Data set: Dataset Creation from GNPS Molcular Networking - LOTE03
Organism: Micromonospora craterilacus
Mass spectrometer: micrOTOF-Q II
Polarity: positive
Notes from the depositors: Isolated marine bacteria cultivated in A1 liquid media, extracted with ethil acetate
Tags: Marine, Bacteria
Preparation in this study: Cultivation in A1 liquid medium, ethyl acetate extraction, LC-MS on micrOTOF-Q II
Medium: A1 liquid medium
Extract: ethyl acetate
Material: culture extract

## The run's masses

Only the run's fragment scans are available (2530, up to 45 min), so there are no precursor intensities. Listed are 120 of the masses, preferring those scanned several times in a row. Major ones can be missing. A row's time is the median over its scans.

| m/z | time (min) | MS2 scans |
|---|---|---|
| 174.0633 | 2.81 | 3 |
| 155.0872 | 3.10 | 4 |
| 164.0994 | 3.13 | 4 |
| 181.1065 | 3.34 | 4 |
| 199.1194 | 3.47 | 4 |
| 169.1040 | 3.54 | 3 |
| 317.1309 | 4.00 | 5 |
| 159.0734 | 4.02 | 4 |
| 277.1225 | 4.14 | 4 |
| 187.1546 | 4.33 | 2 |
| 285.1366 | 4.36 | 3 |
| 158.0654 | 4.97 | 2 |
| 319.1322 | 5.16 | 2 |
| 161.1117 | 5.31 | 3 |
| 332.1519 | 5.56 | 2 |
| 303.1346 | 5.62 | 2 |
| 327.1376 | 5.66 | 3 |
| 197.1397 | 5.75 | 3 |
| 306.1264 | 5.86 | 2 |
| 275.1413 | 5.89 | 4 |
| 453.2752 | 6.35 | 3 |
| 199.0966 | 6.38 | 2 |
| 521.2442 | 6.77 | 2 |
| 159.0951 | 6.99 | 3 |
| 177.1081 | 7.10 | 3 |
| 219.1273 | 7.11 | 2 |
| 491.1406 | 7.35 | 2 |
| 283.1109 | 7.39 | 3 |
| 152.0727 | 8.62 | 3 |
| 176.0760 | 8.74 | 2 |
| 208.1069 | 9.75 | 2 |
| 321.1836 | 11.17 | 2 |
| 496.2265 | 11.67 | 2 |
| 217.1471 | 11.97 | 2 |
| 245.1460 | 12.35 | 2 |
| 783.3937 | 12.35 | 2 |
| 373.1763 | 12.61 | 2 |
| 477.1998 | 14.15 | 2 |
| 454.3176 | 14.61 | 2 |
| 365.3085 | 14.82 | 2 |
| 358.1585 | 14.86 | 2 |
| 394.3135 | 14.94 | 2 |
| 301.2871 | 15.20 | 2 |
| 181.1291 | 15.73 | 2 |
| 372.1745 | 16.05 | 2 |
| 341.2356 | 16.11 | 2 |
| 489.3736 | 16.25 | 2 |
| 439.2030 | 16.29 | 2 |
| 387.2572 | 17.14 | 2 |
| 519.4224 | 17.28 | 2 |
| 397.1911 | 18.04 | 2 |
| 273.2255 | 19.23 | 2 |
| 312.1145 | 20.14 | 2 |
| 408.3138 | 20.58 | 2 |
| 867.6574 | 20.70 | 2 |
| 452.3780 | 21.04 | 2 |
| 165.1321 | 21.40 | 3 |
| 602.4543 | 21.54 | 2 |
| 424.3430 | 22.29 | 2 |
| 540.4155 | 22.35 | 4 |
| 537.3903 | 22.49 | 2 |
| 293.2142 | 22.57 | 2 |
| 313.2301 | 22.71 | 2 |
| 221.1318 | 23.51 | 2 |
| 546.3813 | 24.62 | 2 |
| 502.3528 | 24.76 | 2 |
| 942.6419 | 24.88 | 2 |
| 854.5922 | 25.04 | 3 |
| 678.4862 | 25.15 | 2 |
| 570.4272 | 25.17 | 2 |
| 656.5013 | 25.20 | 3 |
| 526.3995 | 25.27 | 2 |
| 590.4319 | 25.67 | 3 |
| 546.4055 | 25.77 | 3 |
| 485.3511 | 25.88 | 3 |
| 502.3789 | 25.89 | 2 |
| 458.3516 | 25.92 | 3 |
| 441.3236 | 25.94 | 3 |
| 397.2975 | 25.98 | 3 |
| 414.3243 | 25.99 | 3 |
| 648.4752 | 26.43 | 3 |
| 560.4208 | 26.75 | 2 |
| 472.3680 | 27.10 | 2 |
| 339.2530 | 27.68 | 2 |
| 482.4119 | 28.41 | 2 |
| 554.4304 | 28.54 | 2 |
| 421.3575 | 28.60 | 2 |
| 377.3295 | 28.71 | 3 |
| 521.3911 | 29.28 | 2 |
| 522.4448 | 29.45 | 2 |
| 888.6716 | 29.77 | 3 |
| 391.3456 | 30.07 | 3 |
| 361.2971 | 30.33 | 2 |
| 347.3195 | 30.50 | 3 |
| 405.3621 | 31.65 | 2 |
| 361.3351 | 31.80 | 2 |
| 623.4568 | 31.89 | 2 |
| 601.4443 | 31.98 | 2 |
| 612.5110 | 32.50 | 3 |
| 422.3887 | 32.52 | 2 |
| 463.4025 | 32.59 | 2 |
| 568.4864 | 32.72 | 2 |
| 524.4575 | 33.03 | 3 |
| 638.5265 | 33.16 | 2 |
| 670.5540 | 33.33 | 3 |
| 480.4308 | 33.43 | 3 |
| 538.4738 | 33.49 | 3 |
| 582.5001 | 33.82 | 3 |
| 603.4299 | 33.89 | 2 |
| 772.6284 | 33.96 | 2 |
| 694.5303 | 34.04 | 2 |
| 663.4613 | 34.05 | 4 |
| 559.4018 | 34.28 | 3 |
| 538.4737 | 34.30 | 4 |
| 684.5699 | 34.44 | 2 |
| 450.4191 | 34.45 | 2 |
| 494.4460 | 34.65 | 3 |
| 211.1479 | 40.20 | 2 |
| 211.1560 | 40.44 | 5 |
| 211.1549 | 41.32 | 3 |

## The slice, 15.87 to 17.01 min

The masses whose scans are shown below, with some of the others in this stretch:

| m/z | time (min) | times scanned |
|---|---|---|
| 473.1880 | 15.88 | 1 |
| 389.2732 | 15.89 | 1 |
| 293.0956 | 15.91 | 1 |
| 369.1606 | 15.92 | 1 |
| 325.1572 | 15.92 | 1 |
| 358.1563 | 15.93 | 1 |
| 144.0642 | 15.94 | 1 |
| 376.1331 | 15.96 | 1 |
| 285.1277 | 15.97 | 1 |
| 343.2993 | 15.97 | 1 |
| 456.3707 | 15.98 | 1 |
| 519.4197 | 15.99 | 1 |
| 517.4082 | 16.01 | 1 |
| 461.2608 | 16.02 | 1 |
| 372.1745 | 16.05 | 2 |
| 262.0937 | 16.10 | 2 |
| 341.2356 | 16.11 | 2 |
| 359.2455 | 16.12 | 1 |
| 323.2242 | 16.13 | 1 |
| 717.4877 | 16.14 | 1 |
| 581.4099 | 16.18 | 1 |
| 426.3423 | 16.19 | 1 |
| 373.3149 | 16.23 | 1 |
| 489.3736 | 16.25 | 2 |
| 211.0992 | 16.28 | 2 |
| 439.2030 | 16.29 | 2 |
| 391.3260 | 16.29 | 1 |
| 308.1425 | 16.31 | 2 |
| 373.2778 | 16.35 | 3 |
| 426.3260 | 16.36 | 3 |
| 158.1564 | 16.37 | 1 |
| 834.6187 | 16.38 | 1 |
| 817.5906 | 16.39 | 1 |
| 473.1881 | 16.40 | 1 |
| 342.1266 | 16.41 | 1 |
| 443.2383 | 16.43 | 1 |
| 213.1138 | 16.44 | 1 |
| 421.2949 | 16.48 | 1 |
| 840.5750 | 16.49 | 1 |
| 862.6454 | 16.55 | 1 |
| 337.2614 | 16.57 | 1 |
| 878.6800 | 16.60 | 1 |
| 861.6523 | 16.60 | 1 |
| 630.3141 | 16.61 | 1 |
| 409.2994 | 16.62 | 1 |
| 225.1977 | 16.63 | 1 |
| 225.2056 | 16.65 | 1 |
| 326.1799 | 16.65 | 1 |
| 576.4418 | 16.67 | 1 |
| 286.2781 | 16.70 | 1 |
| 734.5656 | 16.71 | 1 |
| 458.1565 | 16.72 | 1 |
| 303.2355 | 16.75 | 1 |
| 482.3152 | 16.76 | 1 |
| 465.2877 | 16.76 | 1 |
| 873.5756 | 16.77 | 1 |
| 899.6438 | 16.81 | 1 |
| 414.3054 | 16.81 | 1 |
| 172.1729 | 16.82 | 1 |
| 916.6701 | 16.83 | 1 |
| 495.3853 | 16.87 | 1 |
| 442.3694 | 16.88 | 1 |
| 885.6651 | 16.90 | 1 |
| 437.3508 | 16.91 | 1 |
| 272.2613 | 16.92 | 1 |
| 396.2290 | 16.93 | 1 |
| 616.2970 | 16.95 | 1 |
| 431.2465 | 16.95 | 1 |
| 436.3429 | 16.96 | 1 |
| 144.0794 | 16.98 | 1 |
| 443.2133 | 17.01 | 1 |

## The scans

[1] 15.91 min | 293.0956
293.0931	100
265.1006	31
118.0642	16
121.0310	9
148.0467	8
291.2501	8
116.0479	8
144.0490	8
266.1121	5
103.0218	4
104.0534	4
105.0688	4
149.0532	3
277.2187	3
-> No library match. Formula candidates: C14H17N2O3S+, score 0.15. Mass differences fit CO to 265.1006.

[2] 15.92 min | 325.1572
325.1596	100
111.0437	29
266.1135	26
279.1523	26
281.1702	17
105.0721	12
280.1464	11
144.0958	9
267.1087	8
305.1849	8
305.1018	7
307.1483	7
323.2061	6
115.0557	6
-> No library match. No confident formula. Mass differences fit H2O to 307.1483, CH2O2 to 279.1523.

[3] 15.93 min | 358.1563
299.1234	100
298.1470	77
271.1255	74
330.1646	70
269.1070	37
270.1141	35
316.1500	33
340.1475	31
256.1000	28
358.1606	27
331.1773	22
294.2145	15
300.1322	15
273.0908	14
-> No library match. Formula candidates: C20H25NO3P+, score 0.85. If right, neutral C20H24NO3P, [M+H]+. Mass differences fit H2O to 340.1475.

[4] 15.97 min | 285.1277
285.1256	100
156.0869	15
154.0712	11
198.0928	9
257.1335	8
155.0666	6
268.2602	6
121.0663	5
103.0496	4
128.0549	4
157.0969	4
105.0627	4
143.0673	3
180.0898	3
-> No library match. No confident formula. Mass differences fit CO to 257.1335, C6H12O6 to 105.0627.

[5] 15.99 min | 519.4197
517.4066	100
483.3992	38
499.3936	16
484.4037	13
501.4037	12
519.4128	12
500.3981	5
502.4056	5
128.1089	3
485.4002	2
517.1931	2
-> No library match. Formula candidates: C31H55N2O4+, score 0.12. Mass differences fit H2O to 501.4037, 2 H2O to 483.3992.

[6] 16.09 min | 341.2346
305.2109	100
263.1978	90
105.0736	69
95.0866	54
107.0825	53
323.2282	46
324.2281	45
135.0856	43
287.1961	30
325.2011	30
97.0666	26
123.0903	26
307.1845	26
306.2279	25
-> Best ion formula, uncertain: C19H33O5+. The call may need more than this one scan. Much of the strong signal is not assigned to this ion.

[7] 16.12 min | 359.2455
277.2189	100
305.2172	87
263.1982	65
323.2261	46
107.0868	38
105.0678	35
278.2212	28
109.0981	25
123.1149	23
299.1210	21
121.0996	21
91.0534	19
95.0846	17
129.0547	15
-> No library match. No confident formula. Mass differences fit 2 H2O to 323.2261. Small ions: 107.0868 C8H11+.

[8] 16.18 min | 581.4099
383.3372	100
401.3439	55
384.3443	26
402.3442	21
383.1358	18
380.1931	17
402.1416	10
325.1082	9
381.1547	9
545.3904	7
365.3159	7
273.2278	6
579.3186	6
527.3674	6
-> Best ion formula, uncertain: C33H57O8+. A better scan would help confirm this.

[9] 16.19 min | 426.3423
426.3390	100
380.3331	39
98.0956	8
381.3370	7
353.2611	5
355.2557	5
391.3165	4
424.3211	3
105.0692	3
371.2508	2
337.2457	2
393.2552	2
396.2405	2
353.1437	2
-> Best ion formula, uncertain: C28H44NO2+. A better scan would help confirm this.
Fragment ions:
  426.3390: precursor
  380.3331: C27H42N+ loss of CH2O2
  105.0692: C8H9+
  98.0956: C6H12N+

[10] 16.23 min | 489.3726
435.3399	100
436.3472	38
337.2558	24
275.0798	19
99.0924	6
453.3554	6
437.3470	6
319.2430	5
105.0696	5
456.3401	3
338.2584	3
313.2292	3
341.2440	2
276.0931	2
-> Best ion formula, uncertain: C29H49N2O4+.
Fragment ions:
  435.3399: C29H43N2O+ loss of 3 H2O
  105.0696: C8H9+
  99.0924: C5H11N2+

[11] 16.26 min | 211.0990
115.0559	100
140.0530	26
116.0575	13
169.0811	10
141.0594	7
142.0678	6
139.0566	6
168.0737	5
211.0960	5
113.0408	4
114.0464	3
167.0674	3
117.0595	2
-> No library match. Formula candidates: C11H15O4+, score 0.10.

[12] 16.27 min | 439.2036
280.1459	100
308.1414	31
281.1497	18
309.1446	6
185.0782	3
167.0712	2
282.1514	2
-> Ion C23H27N4O5+, likely [M+H]+ of C23H26N4O5; structure open. Class: Carboxylic acids and derivatives.
Fragment ions:
  308.1414: C18H18N3O2+
  280.1459: C17H18N3O+

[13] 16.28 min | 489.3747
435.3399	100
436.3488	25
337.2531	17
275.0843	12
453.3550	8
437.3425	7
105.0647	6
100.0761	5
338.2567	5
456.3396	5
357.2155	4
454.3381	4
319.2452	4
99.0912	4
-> Best ion formula, uncertain: C29H49N2O4+.
Fragment ions:
  435.3399: C29H43N2O+ loss of 3 H2O
  105.0647: C3H9N2O2+
  100.0761: C5H10NO+

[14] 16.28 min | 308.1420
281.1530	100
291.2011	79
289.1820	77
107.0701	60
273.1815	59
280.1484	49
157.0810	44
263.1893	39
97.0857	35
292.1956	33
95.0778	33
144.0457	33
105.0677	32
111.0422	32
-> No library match. No confident formula. Mass differences fit CO to 280.1484. Small ions: 107.0701 C4H11O3+.

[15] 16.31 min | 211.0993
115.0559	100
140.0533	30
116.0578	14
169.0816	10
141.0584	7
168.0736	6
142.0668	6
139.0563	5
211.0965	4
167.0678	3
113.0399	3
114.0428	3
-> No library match. Formula candidates: C12H11N4+, score 0.31; C11H15O4+, score 0.10.

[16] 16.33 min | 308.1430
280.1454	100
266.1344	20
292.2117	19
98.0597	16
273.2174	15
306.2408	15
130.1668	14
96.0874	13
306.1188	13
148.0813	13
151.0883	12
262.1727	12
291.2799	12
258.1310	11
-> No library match. No confident formula. Mass differences fit CO to 280.1454.

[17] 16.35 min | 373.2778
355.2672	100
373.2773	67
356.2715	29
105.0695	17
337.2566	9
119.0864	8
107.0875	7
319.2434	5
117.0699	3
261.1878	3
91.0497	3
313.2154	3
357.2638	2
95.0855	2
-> The ion is C24H37O3+. A better scan would help confirm this.
Fragment ions:
  373.2773: precursor
  355.2672: C24H35O2+ loss of H2O
  337.2566: C24H33O+ loss of 2 H2O
  319.2434: C24H31+ loss of 3 H2O
  119.0864: C9H11+
  107.0875: C8H11+
  105.0695: C8H9+

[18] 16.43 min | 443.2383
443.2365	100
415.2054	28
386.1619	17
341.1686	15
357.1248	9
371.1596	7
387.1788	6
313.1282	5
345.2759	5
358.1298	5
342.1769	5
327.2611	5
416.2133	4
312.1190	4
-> Best ion formula, uncertain: C28H31N2O3+. Class: Benzopyrans.
Fragment ions:
  443.2365: precursor
  415.2054: C26H27N2O3+ loss of C2H4
  357.1248: C22H17N2O3+ loss of C6H14
  341.1686: C23H21N2O+

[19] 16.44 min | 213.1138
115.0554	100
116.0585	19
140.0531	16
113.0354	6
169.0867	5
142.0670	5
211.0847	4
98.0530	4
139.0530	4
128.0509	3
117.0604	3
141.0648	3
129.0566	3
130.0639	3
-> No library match. Formula candidates: C11H17O4+, score 0.27; C12H13N4+, score 0.19.

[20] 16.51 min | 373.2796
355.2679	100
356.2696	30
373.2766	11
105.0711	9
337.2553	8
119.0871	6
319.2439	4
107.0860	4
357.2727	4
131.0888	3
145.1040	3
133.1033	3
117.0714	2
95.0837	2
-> Best ion formula, uncertain: C24H37O3+. A better scan would help confirm this.
Fragment ions:
  373.2766: precursor
  355.2679: C24H35O2+ loss of H2O
  337.2553: C24H33O+ loss of 2 H2O
  319.2439: C24H31+ loss of 3 H2O
  119.0871: C9H11+
  107.0860: C8H11+
  105.0711: C8H9+

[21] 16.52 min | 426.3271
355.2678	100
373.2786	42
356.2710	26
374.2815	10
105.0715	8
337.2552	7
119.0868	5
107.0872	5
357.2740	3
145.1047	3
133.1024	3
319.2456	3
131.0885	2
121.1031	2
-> [M+NH4]+ of C24H40O5; probably cholic acid, CC(CCC(=O)O)C1CCC2C3C(O)CC4CC(O)CCC4(C)C3CC(O)C12C or a near isomer. Class: Steroids and steroid derivatives.
Candidates for C24H40O5 [M+NH4]+, with the chance of each:
  cholic acid, CC(CCC(=O)O)C1CCC2C3C(O)CC4CC(O)CCC4(C)C3CC(O)C12C 0.27
  avicholic acid, CC(CCC(=O)O)C1C(O)CC2C3C(O)CC4CC(O)CCC4(C)C3CCC21C 0.09
  1,3,12-Trihydroxycholan-24-oic acid, CC(CCC(=O)O)C1CCC2C3CCC4CC(O)CC(O)C4(C)C3CC(O)C12C 0.08
  Cygnocholic acid, CC(CCC(=O)O)C1CC(O)C2C3C(O)CC4CC(O)CCC4(C)C3CCC12C 0.06
  1beta,3alpha,7alpha-Trihydroxy-5beta-cholan-24-oic Acid, CC(CCC(=O)O)C1CCC2C3C(O)CC4CC(O)CC(O)C4(C)C3CCC12C 0.06
  not listed 0.44
Fragment ions:
  373.2786: C24H37O3+ loss of 2 H2O + NH3
  355.2678: C24H35O2+
  337.2552: C24H33O+
  119.0868: C9H11+
  107.0872: C8H11+
  105.0715: C8H9+

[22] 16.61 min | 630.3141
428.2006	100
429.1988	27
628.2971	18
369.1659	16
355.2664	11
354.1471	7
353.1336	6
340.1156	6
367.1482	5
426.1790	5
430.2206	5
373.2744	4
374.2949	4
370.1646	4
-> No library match. Formula candidates: C34H48NO8S+, score 0.09.

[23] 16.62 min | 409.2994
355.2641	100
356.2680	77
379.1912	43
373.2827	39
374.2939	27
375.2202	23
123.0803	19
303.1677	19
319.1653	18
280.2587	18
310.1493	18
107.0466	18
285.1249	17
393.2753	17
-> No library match. No confident formula. Mass differences fit 3 H2O to 355.2641, C5H7NO3 to 280.2587.

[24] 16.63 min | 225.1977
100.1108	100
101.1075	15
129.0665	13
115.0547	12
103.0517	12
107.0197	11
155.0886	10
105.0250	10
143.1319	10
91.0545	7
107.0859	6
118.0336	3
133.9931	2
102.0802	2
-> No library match. Formula candidates: C13H25N2O+, score 0.50. If right, neutral C13H24N2O, [M+H]+. Assuming C13H25N2O+: fragments: 115.0547 C9H7+, 107.0859 C8H11+, 101.1075 C5H13N2+, 100.1108 C6H14N+, 91.0545 C7H7+.

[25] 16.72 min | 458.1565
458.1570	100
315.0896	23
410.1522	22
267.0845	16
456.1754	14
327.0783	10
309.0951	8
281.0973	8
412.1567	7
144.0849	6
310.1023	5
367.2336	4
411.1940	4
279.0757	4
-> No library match. No confident formula. Mass differences fit CH4S to 410.1522.

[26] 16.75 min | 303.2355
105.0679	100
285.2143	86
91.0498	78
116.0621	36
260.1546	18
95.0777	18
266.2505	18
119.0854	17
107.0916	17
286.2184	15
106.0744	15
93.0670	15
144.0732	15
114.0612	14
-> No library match. No confident formula.

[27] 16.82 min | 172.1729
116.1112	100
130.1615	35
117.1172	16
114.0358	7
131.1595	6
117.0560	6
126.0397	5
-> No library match. No confident formula. Mass differences fit C2H2O to 130.1615, C4H8 to 116.1112.

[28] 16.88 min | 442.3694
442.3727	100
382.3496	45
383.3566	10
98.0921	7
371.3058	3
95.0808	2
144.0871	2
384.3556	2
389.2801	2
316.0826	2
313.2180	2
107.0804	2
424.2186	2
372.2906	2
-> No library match. Formula candidates: C29H48NO2+, score 0.28. Mass differences fit C2H4O2 to 382.3496.

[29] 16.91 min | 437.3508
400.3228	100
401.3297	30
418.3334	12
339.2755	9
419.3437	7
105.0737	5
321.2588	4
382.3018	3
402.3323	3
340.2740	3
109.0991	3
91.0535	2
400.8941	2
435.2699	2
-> Best ion formula, uncertain: C26H46NO4+. What was isolated is the M+1 isotope of that ion.

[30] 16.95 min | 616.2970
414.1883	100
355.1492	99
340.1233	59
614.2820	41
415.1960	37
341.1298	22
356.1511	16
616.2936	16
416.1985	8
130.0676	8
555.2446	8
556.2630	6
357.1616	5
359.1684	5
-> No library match. Formula candidates: C33H46NO8S+, score 0.09.

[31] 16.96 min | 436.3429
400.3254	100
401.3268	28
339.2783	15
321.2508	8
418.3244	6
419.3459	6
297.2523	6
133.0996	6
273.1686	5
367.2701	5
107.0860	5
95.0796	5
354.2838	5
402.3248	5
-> Ion C26H46NO4+, likely [M+H]+ of C26H45NO4; structure open.
Fragment ions:
  400.3254: C26H42NO2+ loss of 2 H2O
  354.2838: C24H36NO+
  133.0996: C10H13+
  107.0860: C8H11+

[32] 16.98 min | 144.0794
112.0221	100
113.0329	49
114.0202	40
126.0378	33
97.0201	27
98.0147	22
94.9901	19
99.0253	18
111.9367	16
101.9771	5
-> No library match. No confident formula.

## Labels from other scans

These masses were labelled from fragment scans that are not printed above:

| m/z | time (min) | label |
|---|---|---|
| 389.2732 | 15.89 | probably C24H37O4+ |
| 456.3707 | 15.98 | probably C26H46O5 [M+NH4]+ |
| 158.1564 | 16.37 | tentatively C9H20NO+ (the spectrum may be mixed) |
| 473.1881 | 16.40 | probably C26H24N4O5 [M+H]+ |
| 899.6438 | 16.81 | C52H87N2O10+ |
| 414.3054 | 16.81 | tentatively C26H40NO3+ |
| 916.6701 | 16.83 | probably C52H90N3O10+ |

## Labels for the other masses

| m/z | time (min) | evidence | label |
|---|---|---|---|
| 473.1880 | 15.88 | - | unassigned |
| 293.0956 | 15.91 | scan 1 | unassigned |
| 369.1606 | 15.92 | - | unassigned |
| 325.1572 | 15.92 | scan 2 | unassigned |
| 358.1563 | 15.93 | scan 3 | unassigned |
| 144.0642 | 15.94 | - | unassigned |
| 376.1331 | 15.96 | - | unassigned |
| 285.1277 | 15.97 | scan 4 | unassigned |
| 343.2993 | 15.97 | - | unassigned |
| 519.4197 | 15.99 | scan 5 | unassigned |
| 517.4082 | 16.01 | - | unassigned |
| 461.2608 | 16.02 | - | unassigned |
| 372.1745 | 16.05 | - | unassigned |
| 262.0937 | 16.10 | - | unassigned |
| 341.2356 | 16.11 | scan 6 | tentatively C19H33O5+ (the spectrum may be mixed) |
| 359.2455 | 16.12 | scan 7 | unassigned |
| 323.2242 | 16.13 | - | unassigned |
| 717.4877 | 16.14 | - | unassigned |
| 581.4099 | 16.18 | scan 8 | tentatively C33H57O8+ |
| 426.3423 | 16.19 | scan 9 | tentatively C28H44NO2+ |
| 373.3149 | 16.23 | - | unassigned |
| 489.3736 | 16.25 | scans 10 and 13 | tentatively C29H49N2O4+ |
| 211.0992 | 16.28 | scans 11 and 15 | unassigned |
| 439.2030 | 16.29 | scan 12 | probably C23H26N4O5 [M+H]+ |
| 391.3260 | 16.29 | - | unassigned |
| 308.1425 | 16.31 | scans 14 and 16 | unassigned |
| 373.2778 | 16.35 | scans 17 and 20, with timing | probably [M+H-2H2O]+ of the molecule that gives 426.3260 (likely cholic acid or an isomer) |
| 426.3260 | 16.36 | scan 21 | likely cholic acid or an isomer, C24H40O5 [M+NH4]+ |
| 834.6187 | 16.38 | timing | probably [2M+NH4]+ of the molecule that gives 426.3260 (likely cholic acid or an isomer) |
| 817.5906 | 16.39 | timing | probably [2M+H]+ of the molecule that gives 426.3260 (likely cholic acid or an isomer) |
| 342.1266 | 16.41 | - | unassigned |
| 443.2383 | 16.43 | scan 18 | tentatively C28H31N2O3+ |
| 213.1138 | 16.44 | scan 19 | unassigned |
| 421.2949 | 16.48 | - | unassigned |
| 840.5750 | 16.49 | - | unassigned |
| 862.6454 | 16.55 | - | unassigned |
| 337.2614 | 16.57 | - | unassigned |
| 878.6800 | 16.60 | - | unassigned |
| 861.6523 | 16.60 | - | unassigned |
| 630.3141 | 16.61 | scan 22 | unassigned |
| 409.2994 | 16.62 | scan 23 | unassigned |
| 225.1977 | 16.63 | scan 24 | unassigned |
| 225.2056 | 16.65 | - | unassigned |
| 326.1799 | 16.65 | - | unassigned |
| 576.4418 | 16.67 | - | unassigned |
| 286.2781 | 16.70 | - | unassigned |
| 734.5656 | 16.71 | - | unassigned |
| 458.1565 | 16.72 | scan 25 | unassigned |
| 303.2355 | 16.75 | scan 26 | unassigned |
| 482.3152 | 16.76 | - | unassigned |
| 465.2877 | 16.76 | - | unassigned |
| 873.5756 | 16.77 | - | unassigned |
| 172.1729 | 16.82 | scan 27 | unassigned |
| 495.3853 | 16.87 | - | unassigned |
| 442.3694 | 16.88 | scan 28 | unassigned |
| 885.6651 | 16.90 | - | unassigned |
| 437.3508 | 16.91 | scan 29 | perhaps an isotope peak of C26H46NO4+ |
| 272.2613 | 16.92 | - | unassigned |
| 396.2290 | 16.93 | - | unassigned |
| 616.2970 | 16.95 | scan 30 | unassigned |
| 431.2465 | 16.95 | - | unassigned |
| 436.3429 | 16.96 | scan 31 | probably C26H45NO4 [M+H]+ |
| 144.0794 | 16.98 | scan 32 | unassigned |
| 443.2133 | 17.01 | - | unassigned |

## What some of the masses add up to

- At 16.36 min, 4 masses probably come from one molecule, likely cholic acid or an isomer (C24H40O5): 426.3260 [M+NH4]+, 373.2778 [M+H-2H2O]+, 817.5906 [2M+H]+ and 834.6187 [2M+NH4]+.